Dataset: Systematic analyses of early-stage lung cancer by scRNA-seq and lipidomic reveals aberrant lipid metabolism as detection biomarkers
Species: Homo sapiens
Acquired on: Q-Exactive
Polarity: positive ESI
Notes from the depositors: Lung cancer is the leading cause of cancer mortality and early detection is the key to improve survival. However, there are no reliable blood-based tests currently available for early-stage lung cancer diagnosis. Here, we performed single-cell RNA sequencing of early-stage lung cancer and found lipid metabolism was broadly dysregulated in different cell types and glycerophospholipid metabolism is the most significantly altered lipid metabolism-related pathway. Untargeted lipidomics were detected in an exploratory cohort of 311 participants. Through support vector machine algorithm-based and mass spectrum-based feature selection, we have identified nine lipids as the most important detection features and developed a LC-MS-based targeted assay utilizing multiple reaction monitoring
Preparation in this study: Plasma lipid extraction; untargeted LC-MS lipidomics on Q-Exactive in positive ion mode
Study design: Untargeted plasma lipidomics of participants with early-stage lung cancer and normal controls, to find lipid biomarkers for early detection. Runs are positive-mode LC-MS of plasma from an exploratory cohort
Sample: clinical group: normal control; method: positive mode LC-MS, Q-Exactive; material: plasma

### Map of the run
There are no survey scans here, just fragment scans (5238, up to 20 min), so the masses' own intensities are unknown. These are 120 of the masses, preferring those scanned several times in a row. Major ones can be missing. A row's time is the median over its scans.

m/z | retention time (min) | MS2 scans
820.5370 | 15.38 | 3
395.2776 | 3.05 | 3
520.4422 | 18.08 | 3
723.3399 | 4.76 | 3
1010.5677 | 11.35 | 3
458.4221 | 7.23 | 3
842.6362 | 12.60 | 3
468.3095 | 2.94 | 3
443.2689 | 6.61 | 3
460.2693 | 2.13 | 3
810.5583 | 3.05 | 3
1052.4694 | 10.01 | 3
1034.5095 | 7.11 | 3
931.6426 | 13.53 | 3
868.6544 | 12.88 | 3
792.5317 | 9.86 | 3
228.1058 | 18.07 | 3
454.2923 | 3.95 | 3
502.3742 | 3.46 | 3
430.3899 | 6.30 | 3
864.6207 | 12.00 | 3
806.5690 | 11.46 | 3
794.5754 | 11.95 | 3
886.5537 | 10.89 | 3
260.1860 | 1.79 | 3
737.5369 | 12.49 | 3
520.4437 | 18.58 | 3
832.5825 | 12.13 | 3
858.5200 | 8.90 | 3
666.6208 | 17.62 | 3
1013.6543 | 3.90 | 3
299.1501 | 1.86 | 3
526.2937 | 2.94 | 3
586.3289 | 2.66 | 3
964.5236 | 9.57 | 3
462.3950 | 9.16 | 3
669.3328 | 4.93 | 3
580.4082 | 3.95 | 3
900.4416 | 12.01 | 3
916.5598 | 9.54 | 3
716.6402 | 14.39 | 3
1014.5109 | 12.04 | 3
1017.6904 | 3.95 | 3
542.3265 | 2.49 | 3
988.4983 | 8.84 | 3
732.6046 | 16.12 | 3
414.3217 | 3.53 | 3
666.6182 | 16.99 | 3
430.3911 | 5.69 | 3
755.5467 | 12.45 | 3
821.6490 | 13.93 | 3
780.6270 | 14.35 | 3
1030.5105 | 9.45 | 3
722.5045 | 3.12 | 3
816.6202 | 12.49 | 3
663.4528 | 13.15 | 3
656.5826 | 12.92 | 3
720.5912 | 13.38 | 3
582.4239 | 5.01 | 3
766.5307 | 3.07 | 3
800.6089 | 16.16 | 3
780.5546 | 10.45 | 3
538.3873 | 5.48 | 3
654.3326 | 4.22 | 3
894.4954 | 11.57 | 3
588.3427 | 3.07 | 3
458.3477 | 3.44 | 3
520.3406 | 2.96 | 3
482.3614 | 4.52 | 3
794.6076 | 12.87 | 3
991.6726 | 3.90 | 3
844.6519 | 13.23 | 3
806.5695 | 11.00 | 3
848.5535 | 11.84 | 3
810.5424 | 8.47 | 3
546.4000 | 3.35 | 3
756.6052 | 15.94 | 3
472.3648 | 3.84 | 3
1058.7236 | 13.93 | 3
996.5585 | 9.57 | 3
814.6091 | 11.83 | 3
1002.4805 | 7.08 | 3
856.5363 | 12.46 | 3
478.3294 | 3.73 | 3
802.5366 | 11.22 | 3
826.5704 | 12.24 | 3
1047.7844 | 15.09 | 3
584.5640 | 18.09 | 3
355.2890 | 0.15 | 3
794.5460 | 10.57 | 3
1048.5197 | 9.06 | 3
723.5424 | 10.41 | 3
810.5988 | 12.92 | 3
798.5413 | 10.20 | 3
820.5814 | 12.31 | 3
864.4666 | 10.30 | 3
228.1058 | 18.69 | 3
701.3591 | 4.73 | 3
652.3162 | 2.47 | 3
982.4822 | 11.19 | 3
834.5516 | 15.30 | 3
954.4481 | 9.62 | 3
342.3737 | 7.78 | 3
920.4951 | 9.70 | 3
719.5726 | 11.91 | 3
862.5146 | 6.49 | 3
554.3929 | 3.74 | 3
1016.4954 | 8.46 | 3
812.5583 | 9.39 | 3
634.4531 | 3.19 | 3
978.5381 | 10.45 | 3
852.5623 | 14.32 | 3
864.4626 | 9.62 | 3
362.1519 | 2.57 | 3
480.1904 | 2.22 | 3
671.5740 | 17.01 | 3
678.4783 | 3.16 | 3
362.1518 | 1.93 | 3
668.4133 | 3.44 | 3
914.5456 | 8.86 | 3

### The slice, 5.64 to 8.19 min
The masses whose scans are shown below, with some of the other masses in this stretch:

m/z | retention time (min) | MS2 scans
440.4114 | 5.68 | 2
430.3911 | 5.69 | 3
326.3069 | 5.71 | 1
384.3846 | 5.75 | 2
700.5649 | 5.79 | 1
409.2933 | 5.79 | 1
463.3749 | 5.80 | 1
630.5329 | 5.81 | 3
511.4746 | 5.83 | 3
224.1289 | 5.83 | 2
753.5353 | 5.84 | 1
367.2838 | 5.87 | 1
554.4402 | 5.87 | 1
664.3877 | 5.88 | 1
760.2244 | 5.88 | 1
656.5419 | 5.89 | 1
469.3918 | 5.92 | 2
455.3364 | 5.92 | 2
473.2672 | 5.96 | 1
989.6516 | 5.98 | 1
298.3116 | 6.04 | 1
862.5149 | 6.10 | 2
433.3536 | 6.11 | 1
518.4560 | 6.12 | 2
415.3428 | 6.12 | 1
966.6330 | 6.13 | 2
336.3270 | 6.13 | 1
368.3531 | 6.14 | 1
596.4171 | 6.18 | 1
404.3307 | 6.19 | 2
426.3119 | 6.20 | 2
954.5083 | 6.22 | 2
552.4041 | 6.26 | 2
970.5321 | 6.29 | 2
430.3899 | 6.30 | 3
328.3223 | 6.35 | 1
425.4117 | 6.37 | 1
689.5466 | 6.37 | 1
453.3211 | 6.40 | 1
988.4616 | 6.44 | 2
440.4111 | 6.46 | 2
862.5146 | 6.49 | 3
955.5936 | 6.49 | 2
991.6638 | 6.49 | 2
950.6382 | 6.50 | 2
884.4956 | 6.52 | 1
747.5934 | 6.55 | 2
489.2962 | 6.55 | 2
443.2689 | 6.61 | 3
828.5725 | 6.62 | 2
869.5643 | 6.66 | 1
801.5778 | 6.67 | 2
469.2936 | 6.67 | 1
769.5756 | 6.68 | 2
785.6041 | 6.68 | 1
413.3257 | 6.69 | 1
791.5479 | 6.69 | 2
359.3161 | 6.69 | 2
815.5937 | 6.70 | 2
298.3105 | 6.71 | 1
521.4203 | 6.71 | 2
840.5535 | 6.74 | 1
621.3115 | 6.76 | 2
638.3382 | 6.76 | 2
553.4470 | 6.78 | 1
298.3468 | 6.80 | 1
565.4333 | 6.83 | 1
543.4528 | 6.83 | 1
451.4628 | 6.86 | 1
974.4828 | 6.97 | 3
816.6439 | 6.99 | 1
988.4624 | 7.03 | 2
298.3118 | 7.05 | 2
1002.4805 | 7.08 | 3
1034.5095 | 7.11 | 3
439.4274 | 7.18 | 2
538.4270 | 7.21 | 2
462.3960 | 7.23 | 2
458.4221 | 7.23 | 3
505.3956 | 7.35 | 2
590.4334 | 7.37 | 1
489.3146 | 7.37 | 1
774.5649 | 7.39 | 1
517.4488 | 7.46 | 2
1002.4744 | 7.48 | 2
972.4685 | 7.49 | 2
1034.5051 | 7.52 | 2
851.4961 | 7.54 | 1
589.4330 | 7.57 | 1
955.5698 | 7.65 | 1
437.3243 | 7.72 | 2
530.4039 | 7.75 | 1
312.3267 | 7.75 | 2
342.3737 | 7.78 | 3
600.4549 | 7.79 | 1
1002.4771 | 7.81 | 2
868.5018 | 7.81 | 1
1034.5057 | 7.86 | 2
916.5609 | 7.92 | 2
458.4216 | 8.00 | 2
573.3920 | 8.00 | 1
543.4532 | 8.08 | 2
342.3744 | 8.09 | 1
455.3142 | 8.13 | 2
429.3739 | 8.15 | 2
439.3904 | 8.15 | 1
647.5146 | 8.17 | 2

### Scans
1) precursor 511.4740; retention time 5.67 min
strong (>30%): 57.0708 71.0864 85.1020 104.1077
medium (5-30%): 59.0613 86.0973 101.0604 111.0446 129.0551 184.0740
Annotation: Fragments with one fitting formula: 104.1077 C5H14NO+, 86.0973 C5H12N+, 85.1020 C6H13+, 71.0864 C5H11+, 59.0613 C2H7N2+, 57.0708 C4H9+.

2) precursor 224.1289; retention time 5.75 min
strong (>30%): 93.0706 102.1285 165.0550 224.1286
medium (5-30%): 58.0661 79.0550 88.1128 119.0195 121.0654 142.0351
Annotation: Ion formula C12H18NO3+; adduct and structure open.
Annotated peaks:
224.1286 C12H18NO3+ (precursor)
165.0550 C9H9O3+ loss of C3H9N
121.0654 C8H9O+ loss of C4H9NO2
93.0706 C7H9+ loss of C5H9NO3
88.1128 C5H14N+ loss of C7H4O3
79.0550 C6H7+ loss of C6H11NO3
58.0661 C3H8N+ loss of C9H10O3

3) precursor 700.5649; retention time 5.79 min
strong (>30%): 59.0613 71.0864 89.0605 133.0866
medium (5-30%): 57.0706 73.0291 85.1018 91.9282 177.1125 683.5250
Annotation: [M+NH4]+ of C36H74O11; a weak lead is CCCCCCCCCCCCCCCCOCCOCCOCCOCCOCCOCCOCCOCCOCCOCCO or something close to it.
Annotated peaks:
177.1125 C8H17O4+
133.0866 C6H13O3+
89.0605 C4H9O2+
85.1018 C6H13+
73.0291 C3H5O2+
71.0864 C5H11+
57.0706 C4H9+

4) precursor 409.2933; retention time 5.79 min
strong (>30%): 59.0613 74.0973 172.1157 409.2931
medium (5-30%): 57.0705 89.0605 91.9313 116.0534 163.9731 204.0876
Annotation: Fragments with one fitting formula: 89.0605 C4H9O2+, 74.0973 C4H12N+, 59.0613 C2H7N2+, 57.0705 C4H9+.

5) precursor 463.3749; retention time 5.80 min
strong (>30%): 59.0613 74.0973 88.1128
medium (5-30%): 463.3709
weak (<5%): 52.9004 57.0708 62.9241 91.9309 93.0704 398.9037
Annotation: Ion formula C27H52NaO4+; adduct and structure open. This ion alone may not settle the call. Much of the strong signal is not assigned to this ion.

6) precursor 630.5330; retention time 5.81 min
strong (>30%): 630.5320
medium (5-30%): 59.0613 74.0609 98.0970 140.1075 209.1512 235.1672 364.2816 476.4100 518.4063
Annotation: Fragments with one fitting formula: 98.0970 C6H12N+, 74.0609 C3H8NO+, 59.0613 C2H7N2+.

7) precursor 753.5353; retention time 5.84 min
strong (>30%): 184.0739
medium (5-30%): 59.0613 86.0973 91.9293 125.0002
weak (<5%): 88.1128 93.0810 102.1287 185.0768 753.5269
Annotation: Fragments with one fitting formula: 86.0973 C5H12N+, 59.0613 C2H7N2+.

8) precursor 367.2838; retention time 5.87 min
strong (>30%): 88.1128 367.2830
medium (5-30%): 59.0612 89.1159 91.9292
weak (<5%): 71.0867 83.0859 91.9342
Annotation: Fragments with one fitting formula: 88.1128 C5H14N+, 83.0859 C6H11+, 59.0612 C2H7N2+.

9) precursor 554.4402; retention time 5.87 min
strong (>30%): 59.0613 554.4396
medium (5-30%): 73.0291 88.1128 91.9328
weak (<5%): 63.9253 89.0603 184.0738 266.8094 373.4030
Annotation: Fragments with one fitting formula: 89.0603 C4H9O2+, 88.1128 C5H14N+, 73.0291 C3H5O2+, 59.0613 C2H7N2+.

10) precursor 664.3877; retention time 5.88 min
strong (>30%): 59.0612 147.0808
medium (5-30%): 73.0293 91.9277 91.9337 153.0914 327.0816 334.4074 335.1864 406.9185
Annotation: Fragments with one fitting formula: 73.0293 C3H5O2+, 59.0612 C2H7N2+.

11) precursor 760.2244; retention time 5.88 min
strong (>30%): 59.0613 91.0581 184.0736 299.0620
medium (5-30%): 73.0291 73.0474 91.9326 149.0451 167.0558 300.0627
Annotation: Fragments with one fitting formula: 73.0291 C3H5O2+, 59.0613 C2H7N2+.

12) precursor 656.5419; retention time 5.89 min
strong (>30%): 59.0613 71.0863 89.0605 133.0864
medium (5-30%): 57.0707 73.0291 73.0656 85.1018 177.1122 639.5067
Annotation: Fragments with one fitting formula: 89.0605 C4H9O2+, 85.1018 C6H13+, 73.0291 C3H5O2+, 71.0863 C5H11+, 59.0613 C2H7N2+, 57.0707 C4H9+.

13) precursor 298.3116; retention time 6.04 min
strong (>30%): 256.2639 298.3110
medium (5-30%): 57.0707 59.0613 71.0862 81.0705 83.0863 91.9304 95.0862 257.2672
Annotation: C19H40NO+; most likely C19H39NO as [M+H]+. No structure assigned.
Possible structures for C19H39NO [M+H]+ (probability):
7% Hexadecanoic acid propylamide, CCCCCCCCCCCCCCCC(=O)NCCC
3% Palmitoylisopropylamide, CCCCCCCCCCCCCCCC(=O)NC(C)C
90% not listed
Annotated peaks:
298.3110 C19H40NO+ (precursor)
256.2639 C16H34NO+ loss of C3H6
95.0862 C7H11+
83.0863 C6H11+
81.0705 C6H9+
71.0862 C5H11+
57.0707 C4H9+

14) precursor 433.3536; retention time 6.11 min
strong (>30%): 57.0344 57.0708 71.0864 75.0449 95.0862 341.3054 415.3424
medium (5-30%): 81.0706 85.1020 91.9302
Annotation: C24H49O6+; most likely C24H48O6 as [M+H]+. No structure assigned. Class: Glycerolipids.
Possible structures for C24H48O6 [M+H]+ (probability):
44% 3-(2,3-Dihydroxypropoxy)-2-hydroxypropyl stearate, CCCCCCCCCCCCCCCCCC(=O)OCC(O)COCC(O)CO
5% CCCCCCCCCCCCCCCCCC(=O)OC(CO)COCC(O)CO
4% [2-(2,3-dihydroxypropoxy)-3-hydroxypropyl] octadecanoate, CCCCCCCCCCCCCCCCCC(=O)OCC(CO)OCC(O)CO
47% not listed
Annotated peaks:
415.3424 C24H47O5+ loss of H2O
341.3054 C21H41O3+ loss of C3H8O3
95.0862 C7H11+
85.1020 C6H13+
81.0706 C6H9+
75.0449 C3H7O2+
71.0864 C5H11+
57.0708 C4H9+
57.0344 C3H5O+

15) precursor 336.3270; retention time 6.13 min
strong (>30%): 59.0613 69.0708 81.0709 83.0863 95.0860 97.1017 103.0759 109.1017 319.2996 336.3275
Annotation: Ion formula C22H42NO+; adduct and structure open. A better scan would help confirm this.
Annotated peaks:
336.3275 C22H42NO+ (precursor)
319.2996 C22H39O+ loss of NH3
109.1017 C8H13+
97.1017 C7H13+
95.0860 C7H11+
83.0863 C6H11+
81.0709 C6H9+
69.0708 C5H9+

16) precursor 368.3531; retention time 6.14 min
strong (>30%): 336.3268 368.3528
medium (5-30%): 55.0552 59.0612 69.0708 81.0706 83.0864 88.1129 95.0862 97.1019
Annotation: C23H46NO2+; most likely C23H45NO2 as [M+H]+. No structure assigned.
Annotated peaks:
368.3528 C23H46NO2+ (precursor)
336.3268 C22H42NO+ loss of CH4O
97.1019 C7H13+
95.0862 C7H11+
88.1129 C5H14N+
83.0864 C6H11+
81.0706 C6H9+
69.0708 C5H9+
55.0552 C4H7+

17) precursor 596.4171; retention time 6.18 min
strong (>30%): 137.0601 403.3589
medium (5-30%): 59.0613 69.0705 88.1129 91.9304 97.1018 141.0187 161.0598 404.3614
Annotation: C33H58NO8+; most likely C33H54O8 as [M+NH4]+. No structure assigned.
Annotated peaks:
403.3589 C27H47O2+ loss of C6H11NO6
161.0598 C10H9O2+
141.0187 C6H5O4+
137.0601 C8H9O2+
97.1018 C7H13+
69.0705 C5H9+

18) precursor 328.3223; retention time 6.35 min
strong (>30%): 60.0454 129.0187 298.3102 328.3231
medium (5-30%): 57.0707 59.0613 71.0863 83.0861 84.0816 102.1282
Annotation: Ion formula C20H42NO2+; adduct and structure open.
Annotated peaks:
328.3231 C20H42NO2+ (precursor)
298.3102 C19H40NO+ loss of CH2O
102.1282 C6H16N+
84.0816 C5H10N+
83.0861 C6H11+
71.0863 C5H11+
60.0454 C2H6NO+
57.0707 C4H9+

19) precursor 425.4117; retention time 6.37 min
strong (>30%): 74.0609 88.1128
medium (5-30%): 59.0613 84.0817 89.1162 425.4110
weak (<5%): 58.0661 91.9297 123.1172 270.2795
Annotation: Formula candidates: C26H53N2O2+ 0.73. Top candidate: [M+H]+ of C26H52N2O2. Assuming C26H53N2O2+: assigned product ions: 270.2795 C17H36NO+, 88.1128 C5H14N+, 84.0817 C5H10N+, 74.0609 C3H8NO+, 59.0613 C2H7N2+, 58.0661 C3H8N+.

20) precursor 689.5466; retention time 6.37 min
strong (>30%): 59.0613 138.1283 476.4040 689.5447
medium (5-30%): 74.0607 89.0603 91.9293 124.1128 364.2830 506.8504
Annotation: Fragments with one fitting formula: 138.1283 C9H16N+, 124.1128 C8H14N+, 89.0603 C4H9O2+, 74.0607 C3H8NO+, 59.0613 C2H7N2+. Formula candidates: C41H73N2O6+ 0.08.

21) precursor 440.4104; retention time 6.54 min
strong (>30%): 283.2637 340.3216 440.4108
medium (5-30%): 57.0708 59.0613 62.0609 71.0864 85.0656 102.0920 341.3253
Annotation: C27H54NO3+; most likely C27H53NO3 as [M+H]+. No structure assigned.
Possible structures for C27H53NO3 [M+H]+ (probability):
20% CCCCCCCCCCCCCCCC(=O)OCCN1C(C)(C)CC(O)CC1(C)C (in silico)
80% not listed
Annotated peaks:
440.4108 C27H54NO3+ (precursor)
340.3216 C21H42NO2+ loss of C6H12O
283.2637 C18H35O2+ loss of C9H19NO
102.0920 C5H12NO+
85.0656 C5H9O+
71.0864 C5H11+
62.0609 C2H8NO+
57.0708 C4H9+

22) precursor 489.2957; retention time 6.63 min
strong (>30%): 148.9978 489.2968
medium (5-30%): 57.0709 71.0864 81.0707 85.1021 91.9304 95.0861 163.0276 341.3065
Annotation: C23H47NaO7P+; most likely C23H47O7P as [M+Na]+. No structure assigned.
Possible structures for C23H47O7P [M+Na]+ (probability):
13% CCCCCCCCCCCCCCCCCC(=O)OCC(O)COP(=O)(OC)OC (in silico)
7% CCCCCCCCCCCCCCCCCC(=O)OCC(O)COP(=O)(O)OCC (in silico)
80% not listed
Annotated peaks:
489.2968 C23H47NaO7P+ (precursor)
341.3065 C21H41O3+ loss of C2H6NaO4P
148.9978 C2H7NaO4P+
95.0861 C7H11+
85.1021 C6H13+
81.0707 C6H9+
71.0864 C5H11+
57.0709 C4H9+

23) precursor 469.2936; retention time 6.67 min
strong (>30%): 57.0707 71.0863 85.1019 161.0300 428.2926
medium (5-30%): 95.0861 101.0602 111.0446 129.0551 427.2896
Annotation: Ion formula C24H46KO6+; adduct and structure open. Class: Glycerolipids. This ion alone may not settle the call.
Annotated peaks:
129.0551 C6H9O3+
111.0446 C6H7O2+
101.0602 C5H9O2+
95.0861 C7H11+
85.1019 C6H13+
71.0863 C5H11+
57.0707 C4H9+

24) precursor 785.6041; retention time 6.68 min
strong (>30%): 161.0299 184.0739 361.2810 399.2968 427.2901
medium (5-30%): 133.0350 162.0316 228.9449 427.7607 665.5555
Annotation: No annotation.

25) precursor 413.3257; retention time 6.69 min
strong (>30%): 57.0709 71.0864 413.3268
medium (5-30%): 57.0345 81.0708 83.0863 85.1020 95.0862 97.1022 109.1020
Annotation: Ion formula C24H45O5+; adduct and structure open.
Annotated peaks:
413.3268 C24H45O5+ (precursor)
109.1020 C8H13+
97.1022 C7H13+
95.0862 C7H11+
85.1020 C6H13+
83.0863 C6H11+
81.0708 C6H9+
71.0864 C5H11+
57.0709 C4H9+
57.0345 C3H5O+

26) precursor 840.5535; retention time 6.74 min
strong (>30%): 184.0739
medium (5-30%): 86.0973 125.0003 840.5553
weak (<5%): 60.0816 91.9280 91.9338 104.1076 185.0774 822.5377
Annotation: Level 4: C49H79NO8P+.
Annotated peaks:
840.5553 C49H79NO8P+ (precursor)
184.0739 C5H15NO4P+
125.0003 C2H6O4P+
86.0973 C5H12N+
60.0816 C3H10N+

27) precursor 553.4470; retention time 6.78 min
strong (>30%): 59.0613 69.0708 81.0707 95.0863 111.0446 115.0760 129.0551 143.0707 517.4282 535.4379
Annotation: Formula only (level 4): ion C33H61O6+; adduct uncertain.
Annotated peaks:
535.4379 C33H59O5+ loss of H2O
517.4282 C33H57O4+ loss of 2 H2O
143.0707 C7H11O3+
129.0551 C6H9O3+
115.0760 C6H11O2+
111.0446 C6H7O2+
95.0863 C7H11+
81.0707 C6H9+
69.0708 C5H9+

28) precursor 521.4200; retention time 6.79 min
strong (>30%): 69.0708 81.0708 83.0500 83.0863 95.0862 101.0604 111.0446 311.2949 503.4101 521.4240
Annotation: Level 4: C32H57O5+.
Annotated peaks:
521.4240 C32H57O5+ (precursor)
503.4101 C32H55O4+ loss of H2O
311.2949 C20H39O2+
111.0446 C6H7O2+
101.0604 C5H9O2+
95.0862 C7H11+
83.0863 C6H11+
83.0500 C5H7O+
81.0708 C6H9+
69.0708 C5H9+

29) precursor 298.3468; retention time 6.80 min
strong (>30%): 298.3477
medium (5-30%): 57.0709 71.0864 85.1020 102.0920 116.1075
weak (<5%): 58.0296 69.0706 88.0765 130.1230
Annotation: Ion formula C20H44N+; adduct and structure open.
Annotated peaks:
298.3477 C20H44N+ (precursor)
85.1020 C6H13+
71.0864 C5H11+
69.0706 C5H9+
57.0709 C4H9+

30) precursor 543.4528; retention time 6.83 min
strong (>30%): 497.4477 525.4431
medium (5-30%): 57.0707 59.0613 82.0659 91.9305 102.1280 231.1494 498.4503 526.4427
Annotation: Formula C34H58N2O3 ([M+H]+), rings plus double bonds: 7. No structure assigned.
Annotated peaks:
525.4431 C34H57N2O2+ loss of H2O
497.4477 C33H57N2O+ loss of CH2O2
231.1494 C14H19N2O+
102.1280 C6H16N+
82.0659 C5H8N+
59.0613 C2H7N2+
57.0707 C4H9+

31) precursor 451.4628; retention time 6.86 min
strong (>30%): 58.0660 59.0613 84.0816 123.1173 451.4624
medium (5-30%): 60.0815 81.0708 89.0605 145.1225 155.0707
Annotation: Ion formula probably C29H59N2O+.
Possible structures for C29H58N2O [M+H]+ (probability):
15% CCCCCCCCCCCCCCCCCCCC(=O)NC1CC(C)(C)NC(C)(C)C1 (in silico)
85% not listed
Annotated peaks:
451.4624 C29H59N2O+ (precursor)
123.1173 C9H15+
84.0816 C5H10N+
81.0708 C6H9+
60.0815 C3H10N+
59.0613 C2H7N2+
58.0660 C3H8N+

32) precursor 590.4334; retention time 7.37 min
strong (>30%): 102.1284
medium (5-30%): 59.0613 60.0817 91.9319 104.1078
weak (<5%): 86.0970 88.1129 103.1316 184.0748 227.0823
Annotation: Fragments with one fitting formula: 104.1078 C5H14NO+, 102.1284 C6H16N+, 60.0817 C3H10N+, 59.0613 C2H7N2+.

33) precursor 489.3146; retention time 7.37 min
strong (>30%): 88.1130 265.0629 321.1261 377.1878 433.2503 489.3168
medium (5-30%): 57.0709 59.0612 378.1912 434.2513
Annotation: C29H46O4P+; most likely C29H45O4P as [M+H]+. No structure assigned.
Annotated peaks:
489.3168 C29H46O4P+ (precursor)
433.2503 C25H38O4P+ loss of C4H8
377.1878 C21H30O4P+ loss of C8H16
321.1261 C17H22O4P+ loss of C12H24
265.0629 C13H14O4P+
57.0709 C4H9+

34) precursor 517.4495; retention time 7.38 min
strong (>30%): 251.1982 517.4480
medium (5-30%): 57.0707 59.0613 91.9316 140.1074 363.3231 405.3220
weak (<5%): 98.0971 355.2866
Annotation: Fragments with one fitting formula: 98.0971 C6H12N+, 59.0613 C2H7N2+, 57.0707 C4H9+.

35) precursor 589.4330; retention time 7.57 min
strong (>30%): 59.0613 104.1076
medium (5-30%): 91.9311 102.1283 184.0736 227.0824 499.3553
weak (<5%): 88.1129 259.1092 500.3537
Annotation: Fragments with one fitting formula: 104.1076 C5H14NO+, 102.1283 C6H16N+, 59.0613 C2H7N2+.

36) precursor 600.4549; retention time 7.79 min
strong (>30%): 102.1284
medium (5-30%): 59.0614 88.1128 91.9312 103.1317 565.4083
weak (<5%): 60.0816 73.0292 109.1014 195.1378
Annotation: Fragments with one fitting formula: 102.1284 C6H16N+, 88.1128 C5H14N+, 59.0614 C2H7N2+.

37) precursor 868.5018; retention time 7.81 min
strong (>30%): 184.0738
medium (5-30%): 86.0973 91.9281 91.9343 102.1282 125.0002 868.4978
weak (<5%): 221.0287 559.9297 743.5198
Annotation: Fragments with one fitting formula: 102.1282 C6H16N+, 86.0973 C5H12N+.

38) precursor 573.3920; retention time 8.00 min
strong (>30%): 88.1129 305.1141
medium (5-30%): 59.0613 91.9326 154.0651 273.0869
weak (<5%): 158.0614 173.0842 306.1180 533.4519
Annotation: Fragments with one fitting formula: 88.1129 C5H14N+, 59.0613 C2H7N2+.

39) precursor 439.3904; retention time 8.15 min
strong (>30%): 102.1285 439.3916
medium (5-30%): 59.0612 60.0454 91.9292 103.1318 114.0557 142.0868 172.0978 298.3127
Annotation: Fragments with one fitting formula: 114.0557 C5H8NO2+, 102.1285 C6H16N+, 60.0454 C2H6NO+, 59.0612 C2H7N2+. Formula candidates: C26H51N2O3+ 0.45.

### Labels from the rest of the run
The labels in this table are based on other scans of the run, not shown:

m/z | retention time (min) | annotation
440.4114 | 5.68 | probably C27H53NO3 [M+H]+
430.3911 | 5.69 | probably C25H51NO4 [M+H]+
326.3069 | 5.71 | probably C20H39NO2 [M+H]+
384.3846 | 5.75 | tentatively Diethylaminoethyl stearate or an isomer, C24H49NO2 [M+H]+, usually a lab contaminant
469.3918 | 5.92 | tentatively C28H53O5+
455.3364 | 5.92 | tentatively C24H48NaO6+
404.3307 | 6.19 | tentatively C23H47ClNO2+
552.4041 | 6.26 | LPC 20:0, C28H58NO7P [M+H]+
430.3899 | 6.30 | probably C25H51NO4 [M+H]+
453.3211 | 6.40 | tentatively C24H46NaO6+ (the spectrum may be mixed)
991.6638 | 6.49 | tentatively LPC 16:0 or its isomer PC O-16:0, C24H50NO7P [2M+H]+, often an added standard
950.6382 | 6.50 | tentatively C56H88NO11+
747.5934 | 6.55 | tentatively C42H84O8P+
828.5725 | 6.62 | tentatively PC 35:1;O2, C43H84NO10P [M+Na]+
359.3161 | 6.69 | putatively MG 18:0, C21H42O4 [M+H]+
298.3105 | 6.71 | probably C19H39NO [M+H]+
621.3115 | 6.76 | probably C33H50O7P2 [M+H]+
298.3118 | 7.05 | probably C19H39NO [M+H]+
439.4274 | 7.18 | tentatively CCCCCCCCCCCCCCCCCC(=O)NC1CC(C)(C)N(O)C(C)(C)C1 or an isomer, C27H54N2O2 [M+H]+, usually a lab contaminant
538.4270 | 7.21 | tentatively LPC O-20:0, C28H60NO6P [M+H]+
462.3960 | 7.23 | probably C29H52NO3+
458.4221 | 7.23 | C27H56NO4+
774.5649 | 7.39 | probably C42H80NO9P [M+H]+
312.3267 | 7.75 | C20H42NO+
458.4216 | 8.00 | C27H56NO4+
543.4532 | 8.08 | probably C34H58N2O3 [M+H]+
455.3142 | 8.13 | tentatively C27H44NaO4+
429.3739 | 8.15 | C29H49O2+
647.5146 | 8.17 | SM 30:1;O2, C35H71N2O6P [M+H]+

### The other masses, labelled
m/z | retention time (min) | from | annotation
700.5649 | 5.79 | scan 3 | tentatively CCCCCCCCCCCCCCCCOCCOCCOCCOCCOCCOCCOCCOCCOCCOCCO or an isomer, C36H74O11 [M+NH4]+, usually a lab contaminant
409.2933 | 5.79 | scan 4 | unassigned
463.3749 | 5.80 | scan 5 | probably C27H52NaO4+ (the spectrum may be mixed)
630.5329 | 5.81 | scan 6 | unassigned
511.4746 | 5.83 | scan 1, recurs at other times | unassigned (perhaps background, or a peak's tail)
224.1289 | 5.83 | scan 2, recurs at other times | C12H18NO3+ (perhaps background, or a peak's tail)
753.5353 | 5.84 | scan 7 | unassigned
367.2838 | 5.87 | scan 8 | unassigned
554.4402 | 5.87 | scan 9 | unassigned
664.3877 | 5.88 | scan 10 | unassigned
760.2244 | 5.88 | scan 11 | unassigned
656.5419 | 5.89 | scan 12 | unassigned
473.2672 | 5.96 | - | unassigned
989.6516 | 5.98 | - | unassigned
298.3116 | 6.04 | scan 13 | probably C19H39NO [M+H]+
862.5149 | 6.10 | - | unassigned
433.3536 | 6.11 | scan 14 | probably C24H48O6 [M+H]+
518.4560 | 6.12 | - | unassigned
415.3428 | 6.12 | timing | probably [M+H-H2O]+ of the molecule that gives 433.3536 (C24H48O6)
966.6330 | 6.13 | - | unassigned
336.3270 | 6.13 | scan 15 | probably C22H42NO+
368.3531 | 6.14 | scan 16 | probably C23H45NO2 [M+H]+
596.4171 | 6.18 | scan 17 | probably C33H54O8 [M+NH4]+
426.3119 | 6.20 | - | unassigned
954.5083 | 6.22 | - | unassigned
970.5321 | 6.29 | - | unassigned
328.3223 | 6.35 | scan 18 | C20H42NO2+
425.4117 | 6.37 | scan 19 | unassigned
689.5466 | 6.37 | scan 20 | unassigned
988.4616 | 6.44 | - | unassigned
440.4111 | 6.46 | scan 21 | probably C27H53NO3 [M+H]+
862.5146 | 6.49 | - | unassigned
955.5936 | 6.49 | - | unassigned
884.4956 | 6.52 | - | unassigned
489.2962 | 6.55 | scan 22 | probably C23H47O7P [M+Na]+
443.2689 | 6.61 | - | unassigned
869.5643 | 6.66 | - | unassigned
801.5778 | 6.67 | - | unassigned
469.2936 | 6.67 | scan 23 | probably C24H46KO6+
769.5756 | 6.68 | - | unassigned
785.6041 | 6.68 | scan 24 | unassigned
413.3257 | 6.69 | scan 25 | C24H45O5+
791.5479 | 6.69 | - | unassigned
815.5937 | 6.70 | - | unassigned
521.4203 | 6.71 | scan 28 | C32H57O5+
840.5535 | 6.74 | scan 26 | C49H79NO8P+
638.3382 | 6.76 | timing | probably [M+NH4]+ of the molecule that gives 621.3115 (C33H50O7P2)
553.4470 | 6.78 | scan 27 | C33H61O6+
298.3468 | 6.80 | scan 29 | C20H44N+
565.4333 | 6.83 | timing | probably [M+Na]+ of the molecule that gives 543.4528 (C34H58N2O3)
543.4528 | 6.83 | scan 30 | probably C34H58N2O3 [M+H]+
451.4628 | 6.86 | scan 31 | tentatively C29H59N2O+
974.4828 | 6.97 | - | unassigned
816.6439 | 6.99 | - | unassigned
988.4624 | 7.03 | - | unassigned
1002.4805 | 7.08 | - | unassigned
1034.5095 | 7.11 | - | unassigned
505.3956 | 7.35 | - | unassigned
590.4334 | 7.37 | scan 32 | unassigned
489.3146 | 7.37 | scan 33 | probably C29H45O4P [M+H]+
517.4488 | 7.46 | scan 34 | unassigned
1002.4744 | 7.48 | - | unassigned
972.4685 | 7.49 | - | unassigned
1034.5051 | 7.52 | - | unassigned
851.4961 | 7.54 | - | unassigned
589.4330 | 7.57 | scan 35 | unassigned
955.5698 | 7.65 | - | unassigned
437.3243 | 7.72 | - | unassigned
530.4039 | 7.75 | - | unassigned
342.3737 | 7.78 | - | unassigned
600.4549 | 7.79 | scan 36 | unassigned
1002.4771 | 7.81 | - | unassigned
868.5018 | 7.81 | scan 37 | unassigned
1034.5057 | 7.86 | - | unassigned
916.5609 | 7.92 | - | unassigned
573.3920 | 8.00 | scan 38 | unassigned
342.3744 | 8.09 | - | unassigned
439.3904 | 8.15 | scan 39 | unassigned

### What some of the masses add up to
- At 6.11 min, 2 masses probably come from one molecule, C24H48O6: 433.3536 [M+H]+ and 415.3428 [M+H-H2O]+.
- At 6.76 min, 2 masses probably come from one molecule, C33H50O7P2: 621.3115 [M+H]+ and 638.3382 [M+NH4]+.
- At 6.83 min, 2 masses probably come from one molecule, C34H58N2O3: 543.4528 [M+H]+ and 565.4333 [M+Na]+.